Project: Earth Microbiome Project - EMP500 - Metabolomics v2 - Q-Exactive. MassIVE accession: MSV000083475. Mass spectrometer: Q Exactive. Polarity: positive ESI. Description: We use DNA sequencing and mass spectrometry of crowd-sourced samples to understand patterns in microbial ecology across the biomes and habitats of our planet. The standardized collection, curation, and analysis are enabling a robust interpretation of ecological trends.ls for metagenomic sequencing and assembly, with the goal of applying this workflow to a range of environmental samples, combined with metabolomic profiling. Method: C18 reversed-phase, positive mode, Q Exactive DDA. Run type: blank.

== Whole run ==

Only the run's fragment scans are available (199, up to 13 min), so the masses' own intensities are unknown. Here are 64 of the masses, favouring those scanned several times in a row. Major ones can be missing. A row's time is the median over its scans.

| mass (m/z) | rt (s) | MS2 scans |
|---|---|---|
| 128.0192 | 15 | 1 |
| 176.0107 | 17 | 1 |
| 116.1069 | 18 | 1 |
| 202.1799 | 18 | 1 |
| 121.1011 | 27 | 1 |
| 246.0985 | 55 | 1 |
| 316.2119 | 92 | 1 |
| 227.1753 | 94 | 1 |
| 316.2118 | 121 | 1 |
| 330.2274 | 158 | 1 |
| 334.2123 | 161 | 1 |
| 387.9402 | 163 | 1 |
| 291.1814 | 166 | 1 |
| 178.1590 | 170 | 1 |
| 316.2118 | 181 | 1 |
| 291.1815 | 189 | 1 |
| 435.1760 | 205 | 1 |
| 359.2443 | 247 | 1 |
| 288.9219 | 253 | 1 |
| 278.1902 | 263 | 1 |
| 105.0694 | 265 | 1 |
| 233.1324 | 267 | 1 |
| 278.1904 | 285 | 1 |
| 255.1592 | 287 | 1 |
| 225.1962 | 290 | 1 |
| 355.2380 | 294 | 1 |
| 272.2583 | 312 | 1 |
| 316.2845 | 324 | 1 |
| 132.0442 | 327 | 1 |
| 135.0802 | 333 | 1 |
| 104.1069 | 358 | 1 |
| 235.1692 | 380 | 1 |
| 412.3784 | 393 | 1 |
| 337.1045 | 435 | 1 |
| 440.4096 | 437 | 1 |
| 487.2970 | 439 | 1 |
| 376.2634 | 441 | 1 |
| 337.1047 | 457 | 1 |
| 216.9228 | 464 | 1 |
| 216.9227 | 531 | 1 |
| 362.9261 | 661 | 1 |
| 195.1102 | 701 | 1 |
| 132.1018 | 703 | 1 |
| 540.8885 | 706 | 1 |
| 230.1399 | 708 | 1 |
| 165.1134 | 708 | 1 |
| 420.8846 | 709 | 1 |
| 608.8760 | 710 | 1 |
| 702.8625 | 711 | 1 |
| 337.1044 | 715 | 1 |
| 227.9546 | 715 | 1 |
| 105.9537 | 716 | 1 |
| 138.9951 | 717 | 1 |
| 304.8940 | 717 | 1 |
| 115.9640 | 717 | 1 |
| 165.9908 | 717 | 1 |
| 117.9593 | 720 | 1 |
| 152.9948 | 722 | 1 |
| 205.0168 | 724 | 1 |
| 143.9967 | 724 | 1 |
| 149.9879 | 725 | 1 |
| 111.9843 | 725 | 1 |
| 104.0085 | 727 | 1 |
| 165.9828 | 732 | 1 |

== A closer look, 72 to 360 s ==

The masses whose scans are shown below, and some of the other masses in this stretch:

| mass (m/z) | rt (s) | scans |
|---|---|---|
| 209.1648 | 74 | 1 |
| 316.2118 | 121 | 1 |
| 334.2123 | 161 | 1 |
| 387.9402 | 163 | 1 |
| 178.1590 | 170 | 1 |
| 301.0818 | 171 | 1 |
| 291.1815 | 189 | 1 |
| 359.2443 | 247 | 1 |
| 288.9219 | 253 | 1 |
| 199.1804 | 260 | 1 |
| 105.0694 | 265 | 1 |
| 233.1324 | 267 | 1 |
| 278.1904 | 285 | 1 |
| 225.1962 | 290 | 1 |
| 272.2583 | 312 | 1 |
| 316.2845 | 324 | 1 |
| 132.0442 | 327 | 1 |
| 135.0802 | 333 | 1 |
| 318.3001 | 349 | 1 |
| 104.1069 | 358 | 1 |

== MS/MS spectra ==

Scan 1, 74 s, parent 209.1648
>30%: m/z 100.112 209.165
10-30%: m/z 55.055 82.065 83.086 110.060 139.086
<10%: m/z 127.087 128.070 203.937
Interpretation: Composition C12H21N2O+; not identified further. Estimated probability 1.00.
Assigned peaks: m/z 55.055 C4H7+; m/z 82.065 C5H8N+; m/z 83.086 C6H11+; m/z 100.112 C6H14N+; m/z 110.060 C6H8NO+ (loss of C6H13N); m/z 127.087 C6H11N2O+ (loss of C6H10); m/z 139.086 C7H11N2O+ (loss of C5H10); m/z 209.165 precursor

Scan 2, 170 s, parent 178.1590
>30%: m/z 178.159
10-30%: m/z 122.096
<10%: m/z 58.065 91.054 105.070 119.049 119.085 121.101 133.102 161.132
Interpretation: C12H20N+; most likely C12H19N as [M+H]+. No structure assigned. Estimated probability 0.81.
Assigned peaks: m/z 58.065 C3H8N+; m/z 91.054 C7H7+ (loss of C5H13N); m/z 105.070 C8H9+ (loss of C4H11N); m/z 119.085 C9H11+ (loss of C3H9N); m/z 121.101 C9H13+ (loss of C3H7N); m/z 122.096 C8H12N+ (loss of C4H8); m/z 161.132 C12H17+ (loss of NH3); m/z 178.159 precursor

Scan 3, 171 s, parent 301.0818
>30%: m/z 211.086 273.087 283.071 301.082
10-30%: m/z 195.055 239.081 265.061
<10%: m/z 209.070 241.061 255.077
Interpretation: C15H13N2O5+; most likely C15H12N2O5 as [M+H]+. No structure assigned. Estimated probability 0.98. Class: Harmala alkaloids.
Assigned peaks: m/z 195.055 C12H7N2O+; m/z 209.070 C13H9N2O+ (loss of C2H4O4); m/z 211.086 C13H11N2O+ (loss of C2H2O4); m/z 239.081 C14H11N2O2+ (loss of CH2O3); m/z 241.061 C13H9N2O3+ (loss of C2H4O2); m/z 255.077 C14H11N2O3+ (loss of CH2O2); m/z 265.061 C15H9N2O3+ (loss of 2 H2O); m/z 273.087 C14H13N2O4+ (loss of CO); m/z 283.071 C15H11N2O4+ (loss of H2O); m/z 301.082 precursor
Candidates for C15H12N2O5 [M+H]+, with the chance of each: O=C(O)CC(O)c1nc(C(=O)O)cc2c1[nH]c1ccccc12 (in silico) (19%); O=C(O)c1cc2c([nH]c3ccccc32)c(CC(O)C(=O)O)n1 (in silico) (3%); none of these (78%)

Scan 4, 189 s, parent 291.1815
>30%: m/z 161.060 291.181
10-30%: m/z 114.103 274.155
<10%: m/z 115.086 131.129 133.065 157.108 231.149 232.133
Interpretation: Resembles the [M+H]+ spectrum of Coumaroyl agmatine (NC(N)=NCCCCNC(=O)C=Cc1ccc(O)cc1, m/z 277.1659); the precursor differs by +CH2. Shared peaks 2, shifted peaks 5. That gives C15H22N4O2 ([M+H]+). Likely change: one more CH2 (methylated form or homolog). The scaffold is a hypothesis.
Assigned peaks: m/z 114.103 C5H12N3+; m/z 115.086 C5H11N2O+; m/z 131.129 C5H15N4+; m/z 133.065 C9H9O+; m/z 161.060 C10H9O2+; m/z 231.149 C14H19N2O+ (loss of CH4N2O); m/z 232.133 C14H18NO2+ (loss of CH5N3); m/z 274.155 C15H20N3O2+ (loss of NH3); m/z 291.181 precursor

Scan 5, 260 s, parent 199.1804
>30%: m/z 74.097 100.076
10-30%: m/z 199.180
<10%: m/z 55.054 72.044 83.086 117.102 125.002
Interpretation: C11H23N2O+; most likely C11H22N2O as [M+H]+. No structure assigned. Estimated probability 0.96. Class: Organic carbonic acids and derivatives.
Assigned peaks: m/z 72.044 C3H6NO+; m/z 74.097 C4H12N+; m/z 83.086 C6H11+; m/z 100.076 C5H10NO+ (loss of C6H13N); m/z 199.180 precursor
Candidates for C11H22N2O [M+H]+, with the chance of each: 3-cyclohexyl-1,1-diethylurea, CCN(CC)C(=O)NC1CCCCC1 (20%); none of these (80%)

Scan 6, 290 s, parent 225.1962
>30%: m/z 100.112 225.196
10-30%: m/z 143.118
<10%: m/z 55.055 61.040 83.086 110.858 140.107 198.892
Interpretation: C13H24N2O, seen as [M+H]+; assigned to Dicyclohexylurea, O=C(NC1CCCCC1)NC1CCCCC1. Estimated probability 0.99. Class: Organic carbonic acids and derivatives.
Assigned peaks: m/z 55.055 C4H7+; m/z 83.086 C6H11+ (piece *C1CCCCC1); m/z 100.112 C6H14N+ (piece *NC1CCCCC1); m/z 143.118 C7H15N2O+ (piece *NC(=O)NC1CCCCC1); m/z 225.196 precursor
Candidates for C13H24N2O [M+H]+, with the chance of each: Dicyclohexylurea, O=C(NC1CCCCC1)NC1CCCCC1 (99%); none of these (1%)

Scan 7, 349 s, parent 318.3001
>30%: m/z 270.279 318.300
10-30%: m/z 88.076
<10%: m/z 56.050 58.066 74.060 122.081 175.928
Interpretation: Composition C18H40NO3+; not identified further. Estimated probability 0.98. Class: Organonitrogen compounds.
Assigned peaks: m/z 56.050 C3H6N+; m/z 58.066 C3H8N+; m/z 74.060 C3H8NO+; m/z 88.076 C4H10NO+; m/z 122.081 C4H12NO3+; m/z 270.279 C17H36NO+ (loss of CH4O2); m/z 318.300 precursor

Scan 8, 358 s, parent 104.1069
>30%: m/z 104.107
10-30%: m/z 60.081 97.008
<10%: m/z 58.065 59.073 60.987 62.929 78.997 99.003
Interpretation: C5H14NO, seen as [M]+; assigned to Choline, C[N+](C)(C)CCO. Estimated probability 0.92. Class: Organonitrogen compounds.
Assigned peaks: m/z 58.065 C3H8N+ dimethyliminium; m/z 60.081 C3H10N+ protonated trimethylamine; m/z 104.107 precursor
Candidates for C5H14NO [M]+, with the chance of each: Choline, C[N+](C)(C)CCO (92%); none of these (8%)

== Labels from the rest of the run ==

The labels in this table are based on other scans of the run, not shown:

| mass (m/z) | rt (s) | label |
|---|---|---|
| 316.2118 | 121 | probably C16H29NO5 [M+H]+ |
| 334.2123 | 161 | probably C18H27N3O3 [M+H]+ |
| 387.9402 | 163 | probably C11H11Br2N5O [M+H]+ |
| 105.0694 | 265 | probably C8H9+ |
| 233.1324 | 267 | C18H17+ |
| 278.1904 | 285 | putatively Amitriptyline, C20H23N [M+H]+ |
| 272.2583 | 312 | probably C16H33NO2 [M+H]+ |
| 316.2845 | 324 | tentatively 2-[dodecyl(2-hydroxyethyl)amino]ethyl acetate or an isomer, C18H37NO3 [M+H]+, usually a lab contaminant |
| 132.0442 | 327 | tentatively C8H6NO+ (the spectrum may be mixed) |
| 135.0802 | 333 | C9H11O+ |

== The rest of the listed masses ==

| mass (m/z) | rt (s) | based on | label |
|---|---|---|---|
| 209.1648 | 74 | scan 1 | C12H21N2O+ |
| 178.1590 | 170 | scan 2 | probably C12H19N [M+H]+ |
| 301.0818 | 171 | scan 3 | probably C15H12N2O5 [M+H]+ |
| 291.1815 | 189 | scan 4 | probably C15H22N4O2 [M+H]+ |
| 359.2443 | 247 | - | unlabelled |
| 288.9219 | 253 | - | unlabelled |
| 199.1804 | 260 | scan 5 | probably C11H22N2O [M+H]+ |
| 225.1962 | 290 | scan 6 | Dicyclohexylurea, C13H24N2O [M+H]+, usually a lab contaminant |
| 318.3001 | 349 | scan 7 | C18H40NO3+ |
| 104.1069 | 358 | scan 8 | Choline, C5H14NO [M]+ |